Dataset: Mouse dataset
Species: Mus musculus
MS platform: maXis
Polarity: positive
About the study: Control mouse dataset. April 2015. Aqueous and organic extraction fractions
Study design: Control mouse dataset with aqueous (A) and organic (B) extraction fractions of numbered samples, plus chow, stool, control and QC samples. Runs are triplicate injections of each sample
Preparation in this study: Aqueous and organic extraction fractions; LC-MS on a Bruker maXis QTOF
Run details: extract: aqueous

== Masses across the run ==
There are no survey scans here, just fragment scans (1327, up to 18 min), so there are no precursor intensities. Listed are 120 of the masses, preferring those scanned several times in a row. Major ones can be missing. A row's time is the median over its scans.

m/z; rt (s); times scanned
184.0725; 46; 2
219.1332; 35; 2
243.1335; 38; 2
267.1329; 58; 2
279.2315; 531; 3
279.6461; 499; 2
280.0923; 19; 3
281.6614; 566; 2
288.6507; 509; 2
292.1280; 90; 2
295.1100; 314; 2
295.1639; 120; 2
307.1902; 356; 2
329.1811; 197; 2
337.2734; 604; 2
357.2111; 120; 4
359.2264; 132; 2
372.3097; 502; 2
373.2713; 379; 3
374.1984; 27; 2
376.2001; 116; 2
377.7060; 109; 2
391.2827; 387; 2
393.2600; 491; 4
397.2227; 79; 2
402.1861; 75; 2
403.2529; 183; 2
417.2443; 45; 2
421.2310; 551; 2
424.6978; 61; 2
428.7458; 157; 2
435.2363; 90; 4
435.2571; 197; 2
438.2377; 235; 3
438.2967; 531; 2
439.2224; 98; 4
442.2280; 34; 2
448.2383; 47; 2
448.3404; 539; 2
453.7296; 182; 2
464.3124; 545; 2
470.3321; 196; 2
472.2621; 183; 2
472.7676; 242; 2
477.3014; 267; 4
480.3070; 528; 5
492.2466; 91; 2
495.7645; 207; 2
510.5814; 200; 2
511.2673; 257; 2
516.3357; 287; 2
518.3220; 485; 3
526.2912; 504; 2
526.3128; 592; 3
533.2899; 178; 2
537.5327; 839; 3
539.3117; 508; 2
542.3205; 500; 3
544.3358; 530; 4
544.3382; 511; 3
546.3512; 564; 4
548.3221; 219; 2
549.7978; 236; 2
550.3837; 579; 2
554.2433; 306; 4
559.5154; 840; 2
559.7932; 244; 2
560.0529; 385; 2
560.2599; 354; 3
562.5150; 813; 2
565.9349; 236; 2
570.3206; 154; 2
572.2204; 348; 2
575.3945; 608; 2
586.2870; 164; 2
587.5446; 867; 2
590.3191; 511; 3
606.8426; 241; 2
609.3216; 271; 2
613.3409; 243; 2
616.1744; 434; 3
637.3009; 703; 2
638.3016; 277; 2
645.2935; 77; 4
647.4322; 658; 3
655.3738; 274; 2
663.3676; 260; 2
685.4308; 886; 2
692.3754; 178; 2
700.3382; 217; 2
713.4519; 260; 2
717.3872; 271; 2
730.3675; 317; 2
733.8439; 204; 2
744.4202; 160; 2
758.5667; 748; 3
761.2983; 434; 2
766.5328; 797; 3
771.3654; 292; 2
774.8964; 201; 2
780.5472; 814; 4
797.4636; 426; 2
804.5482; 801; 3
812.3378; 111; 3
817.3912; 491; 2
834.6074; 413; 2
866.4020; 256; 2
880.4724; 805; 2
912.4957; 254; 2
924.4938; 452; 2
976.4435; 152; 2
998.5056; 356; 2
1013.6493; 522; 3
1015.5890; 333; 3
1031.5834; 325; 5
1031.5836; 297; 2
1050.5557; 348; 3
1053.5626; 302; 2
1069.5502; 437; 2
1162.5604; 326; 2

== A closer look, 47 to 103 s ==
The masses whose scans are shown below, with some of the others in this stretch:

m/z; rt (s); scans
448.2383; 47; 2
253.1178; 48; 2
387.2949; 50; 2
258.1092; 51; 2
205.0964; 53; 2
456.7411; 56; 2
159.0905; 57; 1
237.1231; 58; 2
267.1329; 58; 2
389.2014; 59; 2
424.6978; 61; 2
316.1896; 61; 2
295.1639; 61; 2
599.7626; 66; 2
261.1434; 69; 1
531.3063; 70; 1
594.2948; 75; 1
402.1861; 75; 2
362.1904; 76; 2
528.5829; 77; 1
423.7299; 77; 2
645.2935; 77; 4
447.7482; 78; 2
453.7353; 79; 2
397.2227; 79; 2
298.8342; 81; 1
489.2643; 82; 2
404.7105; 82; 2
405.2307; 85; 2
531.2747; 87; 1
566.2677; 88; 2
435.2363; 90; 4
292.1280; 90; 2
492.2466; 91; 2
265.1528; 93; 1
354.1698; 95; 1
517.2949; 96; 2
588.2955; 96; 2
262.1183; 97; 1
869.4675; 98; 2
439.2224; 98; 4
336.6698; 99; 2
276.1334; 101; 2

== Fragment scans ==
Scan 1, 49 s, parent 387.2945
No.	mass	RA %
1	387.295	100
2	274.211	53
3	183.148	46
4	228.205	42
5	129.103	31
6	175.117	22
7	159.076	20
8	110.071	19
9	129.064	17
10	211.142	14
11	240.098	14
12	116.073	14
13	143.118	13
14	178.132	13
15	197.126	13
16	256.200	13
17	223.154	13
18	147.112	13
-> Low-mass fragments fit 147.112 C6H15N2O2+. Ranked ion formulas (unconfirmed): C19H39N4O4+, score 0.17.

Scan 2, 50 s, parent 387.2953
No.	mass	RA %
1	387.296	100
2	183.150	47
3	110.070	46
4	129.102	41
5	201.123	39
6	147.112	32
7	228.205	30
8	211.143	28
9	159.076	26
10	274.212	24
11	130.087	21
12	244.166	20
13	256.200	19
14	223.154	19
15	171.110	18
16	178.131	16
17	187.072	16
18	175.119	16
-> Ranked ion formulas (unconfirmed): C19H39N4O4+, score 0.18.

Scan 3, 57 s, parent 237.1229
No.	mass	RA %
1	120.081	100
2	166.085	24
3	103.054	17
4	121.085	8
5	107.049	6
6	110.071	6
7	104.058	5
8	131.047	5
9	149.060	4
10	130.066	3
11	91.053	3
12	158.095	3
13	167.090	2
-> Likely formula C12H16N2O3 ([M+H]+, ion C12H17N2O3+). Confidence 0.94. Class: Carboxylic acids and derivatives.
Annotated peaks:
103.054 C8H7+
107.049 C7H7O+
166.085 C9H12NO2+
Chance of each structure for C12H16N2O3 [M+H]+:
2-(ethylcarbamoylamino)-3-phenylpropanoic acid, CCNC(=O)NC(Cc1ccccc1)C(=O)O 14%
Ala-phe, CC(N)C(=O)NC(Cc1ccccc1)C(=O)O 11%
beta-Ala-Phe, NCCC(=O)NC(Cc1ccccc1)C(=O)O 5%
other 70%

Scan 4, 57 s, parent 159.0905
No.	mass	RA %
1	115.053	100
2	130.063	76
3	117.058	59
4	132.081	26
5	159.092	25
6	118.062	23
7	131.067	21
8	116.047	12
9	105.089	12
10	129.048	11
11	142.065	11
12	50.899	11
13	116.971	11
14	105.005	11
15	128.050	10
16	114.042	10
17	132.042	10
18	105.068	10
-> Mass differences fit NH3 to 142.065. Low-mass fragments fit 142.065 C10H8N+, 132.081 C9H10N+, 128.050 C9H6N+.

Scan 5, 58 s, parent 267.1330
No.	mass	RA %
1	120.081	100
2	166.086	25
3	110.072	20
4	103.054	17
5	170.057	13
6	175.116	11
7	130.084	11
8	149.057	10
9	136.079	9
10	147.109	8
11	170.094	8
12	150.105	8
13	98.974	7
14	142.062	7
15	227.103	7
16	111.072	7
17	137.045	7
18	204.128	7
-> Tentative composition C13H19N2O4+. Confidence 0.52. Class: Carboxylic acids and derivatives.
Annotated peaks:
103.054 C8H7+
166.086 C9H12NO2+
227.103 C10H15N2O4+

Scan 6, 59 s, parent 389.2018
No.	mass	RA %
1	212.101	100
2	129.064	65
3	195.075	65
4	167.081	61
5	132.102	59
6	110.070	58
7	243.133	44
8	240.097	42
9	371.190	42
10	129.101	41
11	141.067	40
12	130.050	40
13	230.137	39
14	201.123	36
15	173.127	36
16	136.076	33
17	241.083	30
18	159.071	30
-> [M+H]+ of C16H28N4O7; a weak lead is Glu-Gln-Leu, CC(C)CC(NC(=O)C(CCC(N)=O)NC(=O)C(N)CCC(=O)O)C(=O)O or something close to it. A better scan would help confirm this. Confidence 0.50.
Annotated peaks:
110.070 C5H8N3+
129.064 C5H9N2O2+
130.050 C5H8NO3+
132.102 C6H14NO2+
136.076 C8H10NO+
167.081 C8H11N2O2+
173.127 C8H17N2O2+
195.075 C9H11N2O3+
201.123 C9H17N2O3+
212.101 C9H14N3O3+
230.137 C11H20NO4+
240.097 C10H14N3O4+
241.083 C10H13N2O5+
243.133 C11H19N2O4+
371.190 C16H27N4O6+
Chance of each structure for C16H28N4O7 [M+H]+:
Glu-Gln-Leu, CC(C)CC(NC(=O)C(CCC(N)=O)NC(=O)C(N)CCC(=O)O)C(=O)O 17%
Gln-Glu-Ile, CCC(C)C(NC(=O)C(CCC(=O)O)NC(=O)C(N)CCC(N)=O)C(=O)O 5%
Gln-Glu-Leu, CC(C)CC(NC(=O)C(CCC(=O)O)NC(=O)C(N)CCC(N)=O)C(=O)O 4%
Glu-Gln-Ile, CCC(C)C(NC(=O)C(CCC(N)=O)NC(=O)C(N)CCC(=O)O)C(=O)O 3%
other 71%

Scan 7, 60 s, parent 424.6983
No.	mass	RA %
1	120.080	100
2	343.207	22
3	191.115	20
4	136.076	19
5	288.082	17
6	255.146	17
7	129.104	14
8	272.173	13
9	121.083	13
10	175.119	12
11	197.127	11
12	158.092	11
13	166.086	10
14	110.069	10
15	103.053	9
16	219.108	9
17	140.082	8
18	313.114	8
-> No confident match or formula.

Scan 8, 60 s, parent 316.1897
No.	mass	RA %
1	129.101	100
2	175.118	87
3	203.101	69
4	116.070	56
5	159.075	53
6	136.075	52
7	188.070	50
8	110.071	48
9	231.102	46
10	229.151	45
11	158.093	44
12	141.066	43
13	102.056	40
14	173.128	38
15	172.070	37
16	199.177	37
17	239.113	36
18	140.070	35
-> Tentative composition C19H26NO3+. A better scan would help confirm this. Much of the strong signal is not assigned to this ion.

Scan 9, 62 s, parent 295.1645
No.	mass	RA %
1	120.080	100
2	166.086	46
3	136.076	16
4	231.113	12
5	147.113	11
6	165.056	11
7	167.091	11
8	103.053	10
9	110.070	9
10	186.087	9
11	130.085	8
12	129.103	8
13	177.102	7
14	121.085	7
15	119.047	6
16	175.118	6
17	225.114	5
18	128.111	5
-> Tentative composition C15H23N2O4+. Confidence 0.63.
Annotated peaks:
103.053 C8H7+
119.047 C8H7O+
130.085 C6H12NO2+
136.076 C8H10NO+
147.113 C6H15N2O2+
166.086 C9H12NO2+
177.102 C10H13N2O+
231.113 C13H15N2O2+
Chance of each structure for C15H22N2O4 [M+H]+:
H-Leu-Tyr-OH, CC(C)CC(N)C(=O)NC(Cc1ccc(O)cc1)C(=O)O 7%
2-(6-aminohexanoylamino)-3-(4-hydroxyphenyl)propanoic acid, NCCCCCC(=O)NC(Cc1ccc(O)cc1)C(=O)O 6%
other 87%

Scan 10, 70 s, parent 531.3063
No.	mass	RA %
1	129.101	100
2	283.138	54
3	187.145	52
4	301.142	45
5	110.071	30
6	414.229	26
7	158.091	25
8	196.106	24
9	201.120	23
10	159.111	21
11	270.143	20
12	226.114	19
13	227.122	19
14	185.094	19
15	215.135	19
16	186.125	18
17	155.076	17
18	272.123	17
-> Unassigned.

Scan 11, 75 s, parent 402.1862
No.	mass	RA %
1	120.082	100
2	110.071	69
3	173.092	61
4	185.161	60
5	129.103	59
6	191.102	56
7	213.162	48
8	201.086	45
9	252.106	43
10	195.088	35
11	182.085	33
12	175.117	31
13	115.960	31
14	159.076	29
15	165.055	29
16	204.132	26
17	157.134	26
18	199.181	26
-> No confident match or formula.

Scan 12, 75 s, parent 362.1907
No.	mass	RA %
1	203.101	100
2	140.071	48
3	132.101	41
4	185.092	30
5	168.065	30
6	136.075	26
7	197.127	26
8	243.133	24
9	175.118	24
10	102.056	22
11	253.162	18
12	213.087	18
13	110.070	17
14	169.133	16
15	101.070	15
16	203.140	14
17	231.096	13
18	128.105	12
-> Likely formula C15H27N3O7 ([M+H]+, ion C15H28N3O7+). A better scan would help confirm this. Confidence 0.82.
Annotated peaks:
101.070 C4H9N2O+
102.056 C4H8NO2+
110.070 C5H8N3+
132.101 C6H14NO2+
136.075 C8H10NO+
140.071 C7H10NO2+
168.065 C8H10NO3+
169.133 C9H17N2O+
185.092 C8H13N2O3+
197.127 C10H17N2O2+
203.101 C8H15N2O4+
203.140 C9H19N2O3+
213.087 C9H13N2O4+
231.096 C9H15N2O5+
243.133 C11H19N2O4+
Chance of each structure for C15H27N3O7 [M+H]+:
Thr-Glu-Leu, CC(C)CC(NC(=O)C(CCC(=O)O)NC(=O)C(N)C(C)O)C(=O)O 13%
Thr-Glu-Ile, CCC(C)C(NC(=O)C(CCC(=O)O)NC(=O)C(N)C(C)O)C(=O)O 12%
other 75%

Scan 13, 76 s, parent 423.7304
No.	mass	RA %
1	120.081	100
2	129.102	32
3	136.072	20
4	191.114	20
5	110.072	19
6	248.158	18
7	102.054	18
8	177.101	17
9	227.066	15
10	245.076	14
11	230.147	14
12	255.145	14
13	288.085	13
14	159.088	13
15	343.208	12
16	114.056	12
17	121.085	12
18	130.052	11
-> Low-mass fragments fit 114.056 C5H8NO2+, 102.054 C4H8NO2+.

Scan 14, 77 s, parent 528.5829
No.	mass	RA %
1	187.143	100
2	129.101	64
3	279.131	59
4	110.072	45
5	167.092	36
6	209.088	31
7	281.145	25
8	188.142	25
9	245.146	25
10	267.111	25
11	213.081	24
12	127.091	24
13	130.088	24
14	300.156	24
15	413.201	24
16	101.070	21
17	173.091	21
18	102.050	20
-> Low-mass fragments fit 101.070 C4H9N2O+.

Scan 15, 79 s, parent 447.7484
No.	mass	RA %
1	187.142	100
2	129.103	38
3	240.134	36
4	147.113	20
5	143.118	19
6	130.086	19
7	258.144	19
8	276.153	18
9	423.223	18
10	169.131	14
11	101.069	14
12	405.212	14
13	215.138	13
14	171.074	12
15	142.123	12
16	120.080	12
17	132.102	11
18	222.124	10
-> Low-mass fragments fit 101.069 C4H9N2O+.

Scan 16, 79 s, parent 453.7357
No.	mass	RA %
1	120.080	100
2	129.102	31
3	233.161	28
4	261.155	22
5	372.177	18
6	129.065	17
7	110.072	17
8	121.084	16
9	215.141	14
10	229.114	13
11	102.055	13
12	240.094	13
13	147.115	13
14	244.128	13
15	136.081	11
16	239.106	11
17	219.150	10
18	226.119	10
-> Low-mass fragments fit 102.055 C4H8NO2+.

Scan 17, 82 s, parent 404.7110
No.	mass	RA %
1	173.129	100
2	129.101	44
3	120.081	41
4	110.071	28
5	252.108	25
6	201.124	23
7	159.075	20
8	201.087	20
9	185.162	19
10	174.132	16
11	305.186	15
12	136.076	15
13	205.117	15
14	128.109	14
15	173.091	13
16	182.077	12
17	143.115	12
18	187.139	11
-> No annotation.

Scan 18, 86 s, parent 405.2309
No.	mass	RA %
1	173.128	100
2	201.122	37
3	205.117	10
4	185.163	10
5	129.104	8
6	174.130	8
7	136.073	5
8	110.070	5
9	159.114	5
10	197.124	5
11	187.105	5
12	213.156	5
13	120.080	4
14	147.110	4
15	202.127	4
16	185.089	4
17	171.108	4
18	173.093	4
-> [M+H]+ of C17H32N4O7; a weak lead is CC(C)CC(NC(=O)C(NC(=O)C(N)CO)C(C)C)C(=O)NC(CO)C(=O)O or something close to it. Confidence 0.51. Class: Polypeptides.
Annotated peaks:
110.070 C5H8N3+
173.128 C8H17N2O2+
185.163 C10H21N2O+
197.124 C5H17N4O4+
201.122 C9H17N2O3+
205.117 C8H17N2O4+

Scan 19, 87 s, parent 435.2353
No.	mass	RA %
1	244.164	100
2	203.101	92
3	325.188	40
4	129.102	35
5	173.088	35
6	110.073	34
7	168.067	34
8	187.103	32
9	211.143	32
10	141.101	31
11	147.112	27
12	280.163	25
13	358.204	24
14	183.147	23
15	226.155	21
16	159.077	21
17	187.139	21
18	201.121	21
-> No confident match or formula.

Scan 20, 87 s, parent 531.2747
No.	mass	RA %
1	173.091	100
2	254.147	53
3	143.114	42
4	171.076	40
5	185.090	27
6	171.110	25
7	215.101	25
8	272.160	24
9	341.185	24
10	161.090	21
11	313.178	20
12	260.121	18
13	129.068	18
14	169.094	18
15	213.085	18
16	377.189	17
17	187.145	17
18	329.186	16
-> Not annotated.

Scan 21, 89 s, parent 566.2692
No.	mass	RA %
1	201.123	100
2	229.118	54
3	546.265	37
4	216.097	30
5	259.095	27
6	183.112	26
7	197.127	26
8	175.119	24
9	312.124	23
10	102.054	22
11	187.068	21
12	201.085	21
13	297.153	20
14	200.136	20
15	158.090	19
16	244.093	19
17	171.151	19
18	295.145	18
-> Mass differences fit HF to 546.265. Low-mass fragments fit 102.054 C4H8NO2+.

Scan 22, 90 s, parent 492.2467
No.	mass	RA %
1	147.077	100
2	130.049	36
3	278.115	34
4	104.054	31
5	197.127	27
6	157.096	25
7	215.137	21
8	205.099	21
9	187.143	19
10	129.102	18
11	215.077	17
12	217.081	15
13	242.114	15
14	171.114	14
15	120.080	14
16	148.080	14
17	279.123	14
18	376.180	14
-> Ranked ion formulas (unconfirmed): C28H34N3O5+, score 0.09.

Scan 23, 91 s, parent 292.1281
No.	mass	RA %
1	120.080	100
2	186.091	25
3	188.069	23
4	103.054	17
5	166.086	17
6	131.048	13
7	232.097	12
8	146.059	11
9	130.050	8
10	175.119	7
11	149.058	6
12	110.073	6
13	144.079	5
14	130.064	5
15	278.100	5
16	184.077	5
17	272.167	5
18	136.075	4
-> Likely formula C14H17N3O4 ([M+H]+, ion C14H18N3O4+). A better scan would help confirm this. Confidence 0.72.
Annotated peaks:
103.054 C8H7+
130.050 C5H8NO3+
130.064 C9H8N+
131.048 C9H7O+
136.075 C8H10NO+
144.079 C10H10N+
146.059 C9H8NO+
166.086 C9H12NO2+
184.077 C12H10NO+
186.091 C12H12NO+
188.069 C11H10NO2+
232.097 C13H14NO3+
Chance of each structure:
NC(CO)C(=O)NC(Cc1c[nH]c2ccccc12)C(=O)O as [M+H]+ 17%
2-(ethenoxycarbonylamino)-3-(1H-indol-3-yl)propanoic acid, C=COC(=O)NC(Cc1c[nH]c2ccccc12)C(=O)O as [M+NH4]+ 5%
other 78%

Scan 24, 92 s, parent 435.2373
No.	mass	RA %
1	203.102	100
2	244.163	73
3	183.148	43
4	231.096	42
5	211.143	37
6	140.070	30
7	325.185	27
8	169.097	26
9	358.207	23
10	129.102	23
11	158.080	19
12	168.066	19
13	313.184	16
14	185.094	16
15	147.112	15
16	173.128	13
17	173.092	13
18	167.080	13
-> Reads as magnesium adduct ion (MgC15H38N3O8Na+). Confidence 0.59.

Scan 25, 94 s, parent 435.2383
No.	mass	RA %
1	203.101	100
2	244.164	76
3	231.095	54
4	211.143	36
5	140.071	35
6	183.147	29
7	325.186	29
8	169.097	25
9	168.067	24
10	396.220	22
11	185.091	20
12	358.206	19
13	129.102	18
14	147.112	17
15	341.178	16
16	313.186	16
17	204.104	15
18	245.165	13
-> Reads as magnesium adduct ion (MgC15H38N3O8Na+). Confidence 0.59.

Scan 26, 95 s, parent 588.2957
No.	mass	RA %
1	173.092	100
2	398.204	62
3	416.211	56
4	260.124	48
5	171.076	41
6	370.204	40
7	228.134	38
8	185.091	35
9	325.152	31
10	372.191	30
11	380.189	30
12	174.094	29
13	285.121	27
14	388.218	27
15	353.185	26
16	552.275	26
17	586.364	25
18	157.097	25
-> Mass differences fit 2 H2O to 552.275.

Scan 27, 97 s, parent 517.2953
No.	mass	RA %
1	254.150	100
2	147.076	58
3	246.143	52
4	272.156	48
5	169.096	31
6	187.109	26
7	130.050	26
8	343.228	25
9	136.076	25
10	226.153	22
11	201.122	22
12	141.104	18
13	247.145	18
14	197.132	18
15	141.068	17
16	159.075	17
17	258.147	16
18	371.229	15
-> Low-mass fragments fit 136.076 C8H10NO+, 130.050 C5H8NO3+. Possible markers: 136.076 (tyrosine immonium).

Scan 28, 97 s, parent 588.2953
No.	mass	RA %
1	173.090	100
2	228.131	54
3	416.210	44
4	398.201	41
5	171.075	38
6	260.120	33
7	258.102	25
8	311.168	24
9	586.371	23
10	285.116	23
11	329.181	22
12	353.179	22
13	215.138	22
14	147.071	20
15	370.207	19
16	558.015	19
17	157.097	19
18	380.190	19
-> Formula only (level 4): C31H40F3N5OS, [M+H]+.
Annotated peaks:
171.075 C5H13F2N2S+
173.090 C5H12F3N2O+
215.138 C8H18F3N2O+

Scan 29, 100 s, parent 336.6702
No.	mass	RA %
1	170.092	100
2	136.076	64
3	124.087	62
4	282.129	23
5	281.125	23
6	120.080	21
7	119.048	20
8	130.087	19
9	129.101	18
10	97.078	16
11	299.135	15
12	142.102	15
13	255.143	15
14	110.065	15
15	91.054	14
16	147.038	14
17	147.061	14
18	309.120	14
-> Low-mass fragments fit 130.087 C6H12NO2+.

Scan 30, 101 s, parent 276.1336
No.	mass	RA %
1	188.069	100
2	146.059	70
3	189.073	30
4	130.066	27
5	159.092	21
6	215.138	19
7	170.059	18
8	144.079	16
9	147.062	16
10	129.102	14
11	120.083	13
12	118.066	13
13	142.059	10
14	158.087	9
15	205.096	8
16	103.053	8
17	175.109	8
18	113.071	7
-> [M+H]+ of C14H17N3O3; a weak lead is Alanyl-tryptophan, CC(N)C(=O)NC(Cc1c[nH]c2ccccc12)C(=O)O or something close to it. Confidence 0.67. Class: Carboxylic acids and derivatives.
Annotated peaks:
103.053 C8H7+
113.071 C5H9N2O+
118.066 C8H8N+
130.066 C9H8N+
144.079 C10H10N+
146.059 C9H8NO+
159.092 C10H11N2+
170.059 C11H8NO+
188.069 C11H10NO2+
205.096 C11H13N2O2+

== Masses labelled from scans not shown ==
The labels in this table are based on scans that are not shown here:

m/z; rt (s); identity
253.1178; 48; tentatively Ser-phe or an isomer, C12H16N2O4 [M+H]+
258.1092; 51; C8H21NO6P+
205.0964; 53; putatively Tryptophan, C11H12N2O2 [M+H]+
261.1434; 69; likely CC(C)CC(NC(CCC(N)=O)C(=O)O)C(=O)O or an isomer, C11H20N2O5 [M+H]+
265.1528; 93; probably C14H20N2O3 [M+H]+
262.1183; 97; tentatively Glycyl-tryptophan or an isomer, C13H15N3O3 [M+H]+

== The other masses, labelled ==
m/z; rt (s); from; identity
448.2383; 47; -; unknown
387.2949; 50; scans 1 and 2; unknown
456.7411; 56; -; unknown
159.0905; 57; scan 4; unknown
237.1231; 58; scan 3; probably C12H16N2O3 [M+H]+
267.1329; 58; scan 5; tentatively C13H19N2O4+
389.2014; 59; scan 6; tentatively Glu-Gln-Leu or an isomer, C16H28N4O7 [M+H]+
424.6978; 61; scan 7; unknown
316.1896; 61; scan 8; tentatively C19H26NO3+ (the spectrum may be mixed)
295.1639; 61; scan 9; tentatively C15H23N2O4+
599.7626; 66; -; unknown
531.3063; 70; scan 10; unknown
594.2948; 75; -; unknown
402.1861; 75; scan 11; unknown
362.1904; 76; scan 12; probably C15H27N3O7 [M+H]+
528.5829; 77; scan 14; unknown
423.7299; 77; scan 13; unknown
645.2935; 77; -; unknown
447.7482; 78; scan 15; unknown
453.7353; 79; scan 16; unknown
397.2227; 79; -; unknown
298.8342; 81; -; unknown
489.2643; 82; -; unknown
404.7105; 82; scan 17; unknown
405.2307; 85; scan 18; tentatively CC(C)CC(NC(=O)C(NC(=O)C(N)CO)C(C)C)C(=O)NC(CO)C(=O)O or an isomer, C17H32N4O7 [M+H]+
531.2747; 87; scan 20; unknown
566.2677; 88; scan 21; unknown
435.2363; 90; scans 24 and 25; probably a magnesium adduct ion
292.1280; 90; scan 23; probably C14H17N3O4 [M+H]+
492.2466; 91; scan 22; unknown
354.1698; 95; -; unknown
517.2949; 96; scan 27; unknown
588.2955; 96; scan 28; probably C31H40F3N5OS [M+H]+
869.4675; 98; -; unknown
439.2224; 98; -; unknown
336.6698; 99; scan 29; unknown
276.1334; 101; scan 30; tentatively Alanyl-tryptophan or an isomer, C14H17N3O3 [M+H]+